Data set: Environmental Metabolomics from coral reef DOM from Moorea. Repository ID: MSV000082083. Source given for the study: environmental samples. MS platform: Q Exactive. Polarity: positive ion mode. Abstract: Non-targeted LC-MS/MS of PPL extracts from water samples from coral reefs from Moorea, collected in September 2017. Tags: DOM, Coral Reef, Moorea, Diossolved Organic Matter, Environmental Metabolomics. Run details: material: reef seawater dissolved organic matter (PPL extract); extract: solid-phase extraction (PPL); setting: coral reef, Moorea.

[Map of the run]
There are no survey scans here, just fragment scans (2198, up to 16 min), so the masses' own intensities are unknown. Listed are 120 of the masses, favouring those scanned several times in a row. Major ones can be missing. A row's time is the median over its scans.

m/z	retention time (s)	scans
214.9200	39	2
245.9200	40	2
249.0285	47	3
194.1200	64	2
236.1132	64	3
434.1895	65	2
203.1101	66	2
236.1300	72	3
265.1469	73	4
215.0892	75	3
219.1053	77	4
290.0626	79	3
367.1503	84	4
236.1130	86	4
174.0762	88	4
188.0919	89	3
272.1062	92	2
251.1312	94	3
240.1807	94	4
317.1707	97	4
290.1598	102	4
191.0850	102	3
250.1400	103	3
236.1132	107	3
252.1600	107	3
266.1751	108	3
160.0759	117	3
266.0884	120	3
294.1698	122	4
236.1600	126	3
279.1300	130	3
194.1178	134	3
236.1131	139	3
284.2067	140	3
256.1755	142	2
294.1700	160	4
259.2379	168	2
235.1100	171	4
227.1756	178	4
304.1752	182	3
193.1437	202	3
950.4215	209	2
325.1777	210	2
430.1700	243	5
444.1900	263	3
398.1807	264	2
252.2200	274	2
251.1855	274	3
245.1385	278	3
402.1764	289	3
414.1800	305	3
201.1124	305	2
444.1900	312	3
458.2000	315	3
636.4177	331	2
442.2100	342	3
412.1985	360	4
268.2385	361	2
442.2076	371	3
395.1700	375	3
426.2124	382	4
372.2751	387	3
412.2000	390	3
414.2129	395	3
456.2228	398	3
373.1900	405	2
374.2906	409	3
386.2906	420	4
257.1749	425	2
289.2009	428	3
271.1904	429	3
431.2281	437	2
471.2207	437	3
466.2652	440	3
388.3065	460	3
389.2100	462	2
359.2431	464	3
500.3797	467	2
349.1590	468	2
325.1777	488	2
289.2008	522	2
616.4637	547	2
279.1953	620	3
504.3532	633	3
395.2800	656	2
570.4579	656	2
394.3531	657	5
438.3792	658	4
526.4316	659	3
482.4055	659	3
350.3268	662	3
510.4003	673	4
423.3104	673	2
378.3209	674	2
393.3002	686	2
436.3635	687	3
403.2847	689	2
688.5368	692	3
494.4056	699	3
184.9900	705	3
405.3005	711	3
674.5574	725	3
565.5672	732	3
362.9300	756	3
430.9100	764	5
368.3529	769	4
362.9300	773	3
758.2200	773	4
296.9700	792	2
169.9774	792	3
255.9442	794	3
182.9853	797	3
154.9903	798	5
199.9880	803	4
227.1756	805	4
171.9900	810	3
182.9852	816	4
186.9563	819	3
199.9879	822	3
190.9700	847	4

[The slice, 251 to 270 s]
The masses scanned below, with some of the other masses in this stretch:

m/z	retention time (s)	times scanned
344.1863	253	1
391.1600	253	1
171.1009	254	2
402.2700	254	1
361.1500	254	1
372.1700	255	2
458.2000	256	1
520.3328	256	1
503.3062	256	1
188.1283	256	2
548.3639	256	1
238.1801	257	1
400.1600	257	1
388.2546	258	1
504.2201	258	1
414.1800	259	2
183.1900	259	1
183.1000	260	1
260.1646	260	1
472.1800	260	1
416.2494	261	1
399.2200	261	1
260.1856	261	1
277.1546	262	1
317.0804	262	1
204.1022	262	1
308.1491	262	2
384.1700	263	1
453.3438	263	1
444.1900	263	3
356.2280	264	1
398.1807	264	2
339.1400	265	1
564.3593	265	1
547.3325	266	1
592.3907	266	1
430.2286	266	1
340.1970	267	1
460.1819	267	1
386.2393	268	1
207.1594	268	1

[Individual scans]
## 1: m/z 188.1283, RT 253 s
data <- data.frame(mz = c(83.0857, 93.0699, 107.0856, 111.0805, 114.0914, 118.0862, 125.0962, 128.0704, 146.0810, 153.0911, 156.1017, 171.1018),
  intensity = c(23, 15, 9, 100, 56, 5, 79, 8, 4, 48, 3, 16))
Ion formula C9H18NO3+; adduct and structure open. (p = 1.00).
Peak assignments: 83.0857: C6H11+ loss of C3H7NO3; 93.0699: C7H9+; 107.0856: C8H11+; 111.0805: C7H11O+ loss of C2H7NO2; 114.0914: C6H12NO+ loss of C3H6O2; 118.0862: C5H12NO2+ loss of C4H6O; 125.0962: C8H13O+ loss of CH5NO2; 128.0704: C6H10NO2+ loss of C3H8O; 153.0911: C9H13O2+ loss of H2O + NH3; 171.1018: C9H15O3+ loss of NH3

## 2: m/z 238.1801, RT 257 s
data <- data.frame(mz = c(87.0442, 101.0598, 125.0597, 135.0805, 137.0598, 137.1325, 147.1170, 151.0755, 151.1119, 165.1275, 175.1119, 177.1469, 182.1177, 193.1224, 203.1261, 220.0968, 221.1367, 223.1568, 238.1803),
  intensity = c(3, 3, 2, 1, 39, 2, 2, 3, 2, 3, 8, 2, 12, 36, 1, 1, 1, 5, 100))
C14H24NO2+; most likely C14H23NO2 as [M+H]+. No structure assigned. (p = 0.74).
Peak assignments: 87.0442: C4H7O2+ loss of C10H17N; 101.0598: C5H9O2+ loss of C9H15N; 137.0598: C8H9O2+ loss of C6H15N; 137.1325: C10H17+ loss of C4H7NO2; 147.1170: C11H15+ loss of C3H9NO2; 151.0755: C9H11O2+ loss of C5H13N; 151.1119: C10H15O+ loss of C4H9NO; 165.1275: C11H17O+ loss of C3H7NO; 175.1119: C12H15O+; 182.1177: C10H16NO2+ loss of C4H8; 193.1224: C12H17O2+ loss of C2H7N; 223.1568: C13H21NO2+•; 238.1803: C14H24NO2+ precursor

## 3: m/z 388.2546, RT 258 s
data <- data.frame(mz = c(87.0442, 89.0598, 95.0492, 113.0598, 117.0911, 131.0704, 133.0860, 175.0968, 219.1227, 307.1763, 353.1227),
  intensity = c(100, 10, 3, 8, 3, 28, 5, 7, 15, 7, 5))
Tentatively Octaethylene glycol, OCCOCCOCCOCCOCCOCCOCCOCCO (C16H34O9, [M+NH4]+). (p = 0.55).
Peak assignments: 87.0442: C4H7O2+; 89.0598: C4H9O2+; 113.0598: C6H9O2+; 131.0704: C6H11O3+; 133.0860: C6H13O3+; 175.0968: C8H15O4+; 307.1763: C14H27O7+
Structure candidates for C16H34O9 [M+NH4]+, most likely first: Octaethylene glycol, OCCOCCOCCOCCOCCOCCOCCOCCO: 0.55; none of these: 0.45

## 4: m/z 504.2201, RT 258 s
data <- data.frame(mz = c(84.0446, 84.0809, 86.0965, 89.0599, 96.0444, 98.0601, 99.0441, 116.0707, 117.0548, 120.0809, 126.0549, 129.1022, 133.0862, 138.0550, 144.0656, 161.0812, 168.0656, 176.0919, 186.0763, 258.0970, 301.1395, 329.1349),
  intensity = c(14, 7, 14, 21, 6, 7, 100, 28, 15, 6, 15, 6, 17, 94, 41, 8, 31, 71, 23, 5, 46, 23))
Ion formula C21H34N3O11+; adduct and structure open. (p = 0.97).
Peak assignments: 84.0446: C4H6NO+; 84.0809: C5H10N+; 86.0965: C5H12N+; 89.0599: C4H9O2+; 96.0444: C5H6NO+; 98.0601: C5H8NO+; 99.0441: C5H7O2+; 116.0707: C5H10NO2+; 117.0548: C5H9O3+; 120.0809: C8H10N+; 126.0549: C6H8NO2+; 129.1022: C6H13N2O+; 133.0862: C6H13O3+; 138.0550: C7H8NO2+; 144.0656: C6H10NO3+; 161.0812: C7H13O4+; 168.0656: C8H10NO3+; 176.0919: C7H14NO4+; 186.0763: C8H12NO4+; 258.0970: C11H16NO6+; 301.1395: C13H21N2O6+; 329.1349: C14H21N2O7+ loss of C7H13NO4

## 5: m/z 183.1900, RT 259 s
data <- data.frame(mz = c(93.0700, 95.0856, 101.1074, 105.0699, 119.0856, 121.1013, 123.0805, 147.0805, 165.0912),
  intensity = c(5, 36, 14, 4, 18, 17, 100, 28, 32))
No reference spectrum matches. No formula scored well.

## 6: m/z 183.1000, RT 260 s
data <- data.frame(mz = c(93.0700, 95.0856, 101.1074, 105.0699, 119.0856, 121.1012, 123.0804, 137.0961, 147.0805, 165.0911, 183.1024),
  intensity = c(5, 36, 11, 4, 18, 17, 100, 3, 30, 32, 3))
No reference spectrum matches. No formula scored well. Small ions: 123.0804 C8H11O+, 121.1012 C9H13+, 119.0856 C9H11+, 101.1074 C5H13N2+, 95.0856 C7H11+.

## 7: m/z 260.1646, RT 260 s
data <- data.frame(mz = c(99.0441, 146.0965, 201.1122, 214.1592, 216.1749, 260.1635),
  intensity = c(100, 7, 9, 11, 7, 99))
Ion formula C16H22NO2+; adduct and structure open. (p = 0.99).
Peak assignments: 99.0441: C5H7O2+ loss of C11H15N; 146.0965: C10H12N+ loss of C6H10O2; 214.1592: C15H20N+ loss of CH2O2; 216.1749: C15H22N+ loss of CO2; 260.1635: C16H22NO2+ precursor

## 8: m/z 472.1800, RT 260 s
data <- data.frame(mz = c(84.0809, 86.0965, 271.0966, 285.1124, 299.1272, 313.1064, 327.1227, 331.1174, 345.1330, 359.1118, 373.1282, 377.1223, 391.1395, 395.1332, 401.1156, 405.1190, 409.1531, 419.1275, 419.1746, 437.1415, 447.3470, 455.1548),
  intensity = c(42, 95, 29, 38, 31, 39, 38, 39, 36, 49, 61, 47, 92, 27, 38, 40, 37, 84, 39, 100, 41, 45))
Ion formula C21H30NO11+; adduct and structure open. (p = 0.99).
Peak assignments: 299.1272: C18H19O4+; 313.1064: C18H17O5+; 327.1227: C19H19O5+; 331.1174: C18H19O6+; 345.1330: C19H21O6+; 359.1118: C19H19O7+; 373.1282: C20H21O7+; 377.1223: C19H21O8+; 391.1395: C20H23O8+; 395.1332: C19H23O9+ loss of C2H7NO2; 405.1190: C20H21O9+; 455.1548: C21H27O11+ loss of NH3

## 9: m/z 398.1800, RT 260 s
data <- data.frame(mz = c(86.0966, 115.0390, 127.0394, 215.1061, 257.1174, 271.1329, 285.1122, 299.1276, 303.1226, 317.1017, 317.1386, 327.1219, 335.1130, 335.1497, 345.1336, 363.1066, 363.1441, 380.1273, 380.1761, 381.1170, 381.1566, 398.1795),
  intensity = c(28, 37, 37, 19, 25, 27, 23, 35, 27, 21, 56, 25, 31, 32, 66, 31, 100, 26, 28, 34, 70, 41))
Ion formula C19H28NO8+; adduct and structure open. (p = 1.00).
Peak assignments: 115.0390: C5H7O3+; 127.0394: C6H7O3+; 215.1061: C14H15O2+ loss of C5H13NO6; 257.1174: C16H17O3+; 271.1329: C17H19O3+; 285.1122: C17H17O4+; 299.1276: C18H19O4+; 303.1226: C17H19O5+; 317.1017: C17H17O6+; 317.1386: C18H21O5+; 327.1219: C19H19O5+; 335.1130: C17H19O7+; 335.1497: C18H23O6+ loss of CH5NO2; 345.1336: C19H21O6+ loss of 2 H2O + NH3; 363.1441: C19H23O7+ loss of H2O + NH3; 398.1795: C19H28NO8+ precursor

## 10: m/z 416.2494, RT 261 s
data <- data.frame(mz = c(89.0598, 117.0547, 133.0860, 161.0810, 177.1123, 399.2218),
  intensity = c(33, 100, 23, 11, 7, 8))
[M+NH4]+ of C17H34O10; a weak lead is COC(=O)COCCOCCOCCOCCOCCOCCOCCO or something close to it. (p = 0.52). Likely class: Carboxylic acids and derivatives.
Peak assignments: 89.0598: C4H9O2+; 117.0547: C5H9O3+; 133.0860: C6H13O3+; 161.0810: C7H13O4+; 177.1123: C8H17O4+; 399.2218: C17H35O10+ loss of NH3
Structure candidates for C17H34O10 [M+NH4]+, most likely first: COC(=O)COCCOCCOCCOCCOCCOCCOCCO: 0.38; none of these: 0.62

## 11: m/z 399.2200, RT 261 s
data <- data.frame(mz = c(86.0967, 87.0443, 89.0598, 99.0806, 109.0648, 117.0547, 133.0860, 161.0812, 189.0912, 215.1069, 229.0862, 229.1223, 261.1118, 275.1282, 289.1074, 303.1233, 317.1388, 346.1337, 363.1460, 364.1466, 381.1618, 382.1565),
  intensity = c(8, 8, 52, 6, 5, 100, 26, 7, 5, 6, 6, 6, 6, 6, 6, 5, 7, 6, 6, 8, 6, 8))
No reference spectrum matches. Formula candidates: C21H35O5S+ 0.16. Small ions: 161.0812 C7H13O4+, 133.0860 C6H13O3+, 117.0547 C5H9O3+, 109.0648 C7H9O+, 99.0806 C6H11O+, 89.0598 C4H9O2+, 87.0443 C4H7O2+, 86.0967 C5H12N+. Often a marker: 133.0860 (polyethylene glycol unit), 89.0598 (polyethylene glycol unit); isomers are possible.

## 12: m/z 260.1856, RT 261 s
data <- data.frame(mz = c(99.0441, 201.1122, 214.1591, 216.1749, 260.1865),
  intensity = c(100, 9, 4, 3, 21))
Ion formula C13H26NO4+; adduct and structure open. (p = 1.00).
Peak assignments: 99.0441: C5H7O2+ loss of C8H19NO2; 201.1122: C10H17O4+ loss of C3H9N; 260.1865: C13H26NO4+ precursor

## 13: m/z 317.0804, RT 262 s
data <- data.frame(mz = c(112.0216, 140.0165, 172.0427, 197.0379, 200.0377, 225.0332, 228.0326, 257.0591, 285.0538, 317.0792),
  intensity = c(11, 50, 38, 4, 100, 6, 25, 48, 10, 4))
C12H17N2O6S+; most likely C12H16N2O6S as [M+H]+. No structure assigned. (p = 0.98). Likely class: Carboxylic acids and derivatives.
Peak assignments: 112.0216: C5H6NS+; 140.0165: C6H6NOS+ loss of C6H11NO5; 172.0427: C7H10NO2S+ loss of C5H7NO4; 200.0377: C8H10NO3S+ loss of C4H7NO3; 225.0332: C9H9N2O3S+ loss of C3H8O3; 228.0326: C9H10NO4S+ loss of C3H7NO2; 257.0591: C10H13N2O4S+ loss of C2H4O2; 285.0538: C11H13N2O5S+ loss of CH4O; 317.0792: C12H17N2O6S+ precursor
Structure candidates for C12H16N2O6S [M+H]+, most likely first: COC(=O)CNC(=O)C1CSC2(C(=O)OC)CCC(=O)N12 (in silico): 0.11; none of these: 0.89

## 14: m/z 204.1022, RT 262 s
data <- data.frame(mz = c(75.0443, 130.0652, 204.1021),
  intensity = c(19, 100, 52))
Ion formula C12H14NO2+; adduct and structure open. (p = 0.99).
Peak assignments: 75.0443: C3H7O2+ loss of C9H7N; 130.0652: C9H8N+ loss of C3H6O2; 204.1021: C12H14NO2+ precursor

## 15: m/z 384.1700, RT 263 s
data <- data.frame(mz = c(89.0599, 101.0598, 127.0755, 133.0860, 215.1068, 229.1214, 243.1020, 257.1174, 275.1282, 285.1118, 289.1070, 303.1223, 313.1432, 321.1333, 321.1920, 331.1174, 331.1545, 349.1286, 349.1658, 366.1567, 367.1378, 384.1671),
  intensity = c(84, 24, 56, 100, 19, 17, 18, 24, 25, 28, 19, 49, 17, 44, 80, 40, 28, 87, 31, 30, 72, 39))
Likely metal adduct ion. A better scan would help confirm this. (p = 0.76)

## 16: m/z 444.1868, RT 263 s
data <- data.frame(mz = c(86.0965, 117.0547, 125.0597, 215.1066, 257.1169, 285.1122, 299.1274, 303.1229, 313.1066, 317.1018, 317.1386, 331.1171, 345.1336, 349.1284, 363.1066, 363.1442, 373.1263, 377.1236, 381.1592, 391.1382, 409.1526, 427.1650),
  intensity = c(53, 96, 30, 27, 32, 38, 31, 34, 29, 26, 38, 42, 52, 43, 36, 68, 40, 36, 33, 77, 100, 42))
Ion formula C20H30NO10+; adduct and structure open. (p = 1.00).
Peak assignments: 117.0547: C5H9O3+; 125.0597: C7H9O2+; 215.1066: C14H15O2+; 285.1122: C17H17O4+; 299.1274: C18H19O4+; 303.1229: C17H19O5+; 313.1066: C18H17O5+; 317.1018: C17H17O6+; 317.1386: C18H21O5+; 331.1171: C18H19O6+; 345.1336: C19H21O6+; 349.1284: C18H21O7+; 363.1066: C18H19O8+; 363.1442: C19H23O7+; 377.1236: C19H21O8+; 391.1382: C20H23O8+ loss of 2 H2O + NH3

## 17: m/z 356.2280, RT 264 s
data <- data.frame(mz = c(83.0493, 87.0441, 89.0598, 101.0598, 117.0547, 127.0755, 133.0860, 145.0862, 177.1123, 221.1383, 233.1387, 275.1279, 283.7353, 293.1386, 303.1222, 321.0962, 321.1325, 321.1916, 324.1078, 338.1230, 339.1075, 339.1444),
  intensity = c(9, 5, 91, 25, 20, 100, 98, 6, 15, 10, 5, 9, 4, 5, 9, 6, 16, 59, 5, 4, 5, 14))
C15H34NO8+; most likely C15H30O8 as [M+NH4]+. No structure assigned. (p = 0.98).
Peak assignments: 83.0493: C5H7O+; 87.0441: C4H7O2+; 89.0598: C4H9O2+; 101.0598: C5H9O2+; 117.0547: C5H9O3+; 127.0755: C7H11O2+; 133.0860: C6H13O3+; 145.0862: C7H13O3+; 177.1123: C8H17O4+ loss of C7H17NO4; 221.1383: C10H21O5+ loss of C5H13NO3; 321.1916: C15H29O7+ loss of H2O + NH3

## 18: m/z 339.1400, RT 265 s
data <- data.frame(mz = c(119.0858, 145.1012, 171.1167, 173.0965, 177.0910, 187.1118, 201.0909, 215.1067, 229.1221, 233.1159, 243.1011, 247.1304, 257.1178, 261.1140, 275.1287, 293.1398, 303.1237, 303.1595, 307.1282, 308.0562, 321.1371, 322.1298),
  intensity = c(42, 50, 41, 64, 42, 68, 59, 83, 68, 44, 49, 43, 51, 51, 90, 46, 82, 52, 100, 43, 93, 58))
Probably not a sample metabolite as such: calcium adduct ion, CaC17H28O2Cl+. (p = 0.51)

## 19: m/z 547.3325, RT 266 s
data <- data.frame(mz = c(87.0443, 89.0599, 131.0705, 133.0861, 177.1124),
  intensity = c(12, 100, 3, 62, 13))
[M+H]+ of C24H50O13, probably dodecaethylene glycol, OCCOCCOCCOCCOCCOCCOCCOCCOCCOCCOCCOCCO. (p = 0.84).
Peak assignments: 87.0443: C4H7O2+; 89.0599: C4H9O2+; 133.0861: C6H13O3+; 177.1124: C8H17O4+
Structure candidates for C24H50O13 [M+H]+, most likely first: dodecaethylene glycol, OCCOCCOCCOCCOCCOCCOCCOCCOCCOCCOCCOCCO: 0.84; none of these: 0.16

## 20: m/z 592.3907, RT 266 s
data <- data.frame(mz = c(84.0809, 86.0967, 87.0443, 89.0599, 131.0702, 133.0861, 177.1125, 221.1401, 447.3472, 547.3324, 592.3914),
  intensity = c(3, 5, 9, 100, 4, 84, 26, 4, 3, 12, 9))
C26H58NO13+; most likely C26H54O13 as [M+NH4]+. No structure assigned. (p = 0.77).
Peak assignments: 87.0443: C4H7O2+; 89.0599: C4H9O2+; 131.0702: C6H11O3+; 133.0861: C6H13O3+; 177.1125: C8H17O4+; 547.3324: C24H51O13+ loss of C2H7N; 592.3914: C26H58NO13+ precursor
Structure candidates for C26H54O13 [M+NH4]+, most likely first: CCOCCOCCOCCOCCOCCOCCOCCOCCOCCOCCOCCOCCO: 0.43; OCCOCCOCCOCCOCCOCCCCOCCOCCOCCOCCOCCOCCO: 0.05; none of these: 0.52

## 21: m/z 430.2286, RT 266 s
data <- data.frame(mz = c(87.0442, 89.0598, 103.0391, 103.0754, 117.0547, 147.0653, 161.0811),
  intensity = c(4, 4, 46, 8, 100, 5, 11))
[M+NH4]+ of C17H32O11, probably COC(=O)COCCOCCOCCOCCOCCOCCOCC(=O)O. (p = 0.74).
Peak assignments: 87.0442: C4H7O2+; 103.0391: C4H7O3+; 103.0754: C5H11O2+; 117.0547: C5H9O3+; 147.0653: C6H11O4+; 161.0811: C7H13O4+
Structure candidates for C17H32O11 [M+NH4]+, most likely first: COC(=O)COCCOCCOCCOCCOCCOCCOCC(=O)O: 0.74; none of these: 0.26

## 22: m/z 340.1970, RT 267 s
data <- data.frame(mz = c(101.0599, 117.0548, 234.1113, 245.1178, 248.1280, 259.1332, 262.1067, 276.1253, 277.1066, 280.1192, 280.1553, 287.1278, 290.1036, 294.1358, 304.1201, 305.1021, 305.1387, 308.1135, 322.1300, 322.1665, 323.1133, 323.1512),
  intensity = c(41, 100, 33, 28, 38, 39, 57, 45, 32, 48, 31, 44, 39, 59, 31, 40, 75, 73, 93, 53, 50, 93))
Tentative composition C14H30NO8+. A better scan would help confirm this. Much of the strong signal is not assigned to this ion.

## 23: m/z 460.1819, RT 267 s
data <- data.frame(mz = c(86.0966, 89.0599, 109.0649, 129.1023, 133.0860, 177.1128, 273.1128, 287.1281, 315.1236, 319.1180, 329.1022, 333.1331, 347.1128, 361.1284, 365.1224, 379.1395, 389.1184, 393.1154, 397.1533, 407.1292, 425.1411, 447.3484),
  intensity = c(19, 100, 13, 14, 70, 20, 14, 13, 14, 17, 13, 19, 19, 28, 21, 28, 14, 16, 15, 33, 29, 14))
C20H30NO11+; most likely C20H26O11 as [M+NH4]+. No structure assigned. (p = 0.94).
Peak assignments: 89.0599: C4H9O2+; 109.0649: C7H9O+; 133.0860: C6H13O3+; 177.1128: C8H17O4+; 287.1281: C17H19O4+; 315.1236: C18H19O5+; 319.1180: C17H19O6+; 329.1022: C18H17O6+; 333.1331: C18H21O6+; 347.1128: C18H19O7+; 361.1284: C19H21O7+; 365.1224: C18H21O8+; 379.1395: C19H23O8+

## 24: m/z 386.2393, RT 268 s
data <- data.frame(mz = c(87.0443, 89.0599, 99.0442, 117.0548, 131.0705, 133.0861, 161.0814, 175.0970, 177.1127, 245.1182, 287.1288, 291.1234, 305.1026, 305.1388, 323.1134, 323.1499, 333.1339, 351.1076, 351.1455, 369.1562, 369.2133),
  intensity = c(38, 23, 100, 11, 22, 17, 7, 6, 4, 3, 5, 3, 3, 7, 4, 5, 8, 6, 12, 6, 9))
C16H36NO9+; most likely C16H32O9 as [M+NH4]+. No structure assigned. (p = 0.96).
Peak assignments: 87.0443: C4H7O2+; 89.0599: C4H9O2+; 99.0442: C5H7O2+; 117.0548: C5H9O3+; 131.0705: C6H11O3+; 133.0861: C6H13O3+; 161.0814: C7H13O4+; 175.0970: C8H15O4+; 369.2133: C16H33O9+ loss of NH3
Structure candidates for C16H32O9 [M+NH4]+, most likely first: COC(=O)CCOCCOCCOCCOCCOCCOCCO: 0.27; none of these: 0.73

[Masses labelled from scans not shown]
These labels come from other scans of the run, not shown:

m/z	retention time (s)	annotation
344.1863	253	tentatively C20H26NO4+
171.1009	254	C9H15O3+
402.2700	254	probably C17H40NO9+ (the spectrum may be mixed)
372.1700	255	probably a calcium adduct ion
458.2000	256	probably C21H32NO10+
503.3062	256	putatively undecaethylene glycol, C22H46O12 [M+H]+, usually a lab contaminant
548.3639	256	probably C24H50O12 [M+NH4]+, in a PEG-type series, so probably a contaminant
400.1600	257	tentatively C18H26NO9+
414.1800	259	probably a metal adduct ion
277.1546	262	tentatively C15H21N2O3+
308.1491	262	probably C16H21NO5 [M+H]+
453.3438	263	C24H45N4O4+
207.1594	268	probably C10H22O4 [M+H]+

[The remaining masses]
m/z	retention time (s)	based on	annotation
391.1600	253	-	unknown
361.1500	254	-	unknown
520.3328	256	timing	probably [M+NH4]+ of the molecule that gives 503.3062 (putatively undecaethylene glycol), usually a lab contaminant
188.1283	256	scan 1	C9H18NO3+
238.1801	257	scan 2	probably C14H23NO2 [M+H]+
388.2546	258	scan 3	tentatively Octaethylene glycol, C16H34O9 [M+NH4]+, usually a lab contaminant
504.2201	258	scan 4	C21H34N3O11+
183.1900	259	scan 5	unknown
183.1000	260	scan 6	unknown
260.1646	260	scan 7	C16H22NO2+
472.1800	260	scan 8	C21H30NO11+
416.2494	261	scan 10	tentatively COC(=O)COCCOCCOCCOCCOCCOCCOCCO or an isomer, C17H34O10 [M+NH4]+, usually a lab contaminant
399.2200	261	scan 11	unknown
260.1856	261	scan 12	C13H26NO4+
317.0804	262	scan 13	probably C12H16N2O6S [M+H]+
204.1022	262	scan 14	C12H14NO2+
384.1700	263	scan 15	probably a metal adduct ion
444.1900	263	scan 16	C20H30NO10+
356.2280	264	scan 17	probably C15H30O8 [M+NH4]+
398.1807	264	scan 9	C19H28NO8+
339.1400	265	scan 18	probably a calcium adduct ion
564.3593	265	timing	probably [M+NH4]+ of the molecule that gives 547.3325 (likely dodecaethylene glycol), usually a lab contaminant
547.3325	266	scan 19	likely dodecaethylene glycol, C24H50O13 [M+H]+, usually a lab contaminant
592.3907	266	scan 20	probably C26H54O13 [M+NH4]+, in a PEG-type series, so probably a contaminant
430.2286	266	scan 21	likely COC(=O)COCCOCCOCCOCCOCCOCCOCC(=O)O, C17H32O11 [M+NH4]+, usually a lab contaminant
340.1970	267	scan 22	tentatively C14H30NO8+ (the spectrum may be mixed)
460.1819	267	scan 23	probably C20H26O11 [M+NH4]+
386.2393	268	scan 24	probably C16H32O9 [M+NH4]+, in a PEG-type series, so probably a contaminant

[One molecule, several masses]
- At 256 s, 2 masses probably come from one molecule, putatively undecaethylene glycol (C22H46O12), usually a lab contaminant: 503.3062 [M+H]+ and 520.3328 [M+NH4]+.
- At 266 s, 2 masses probably come from one molecule, likely dodecaethylene glycol (C24H50O13), usually a lab contaminant: 547.3325 [M+H]+ and 564.3593 [M+NH4]+.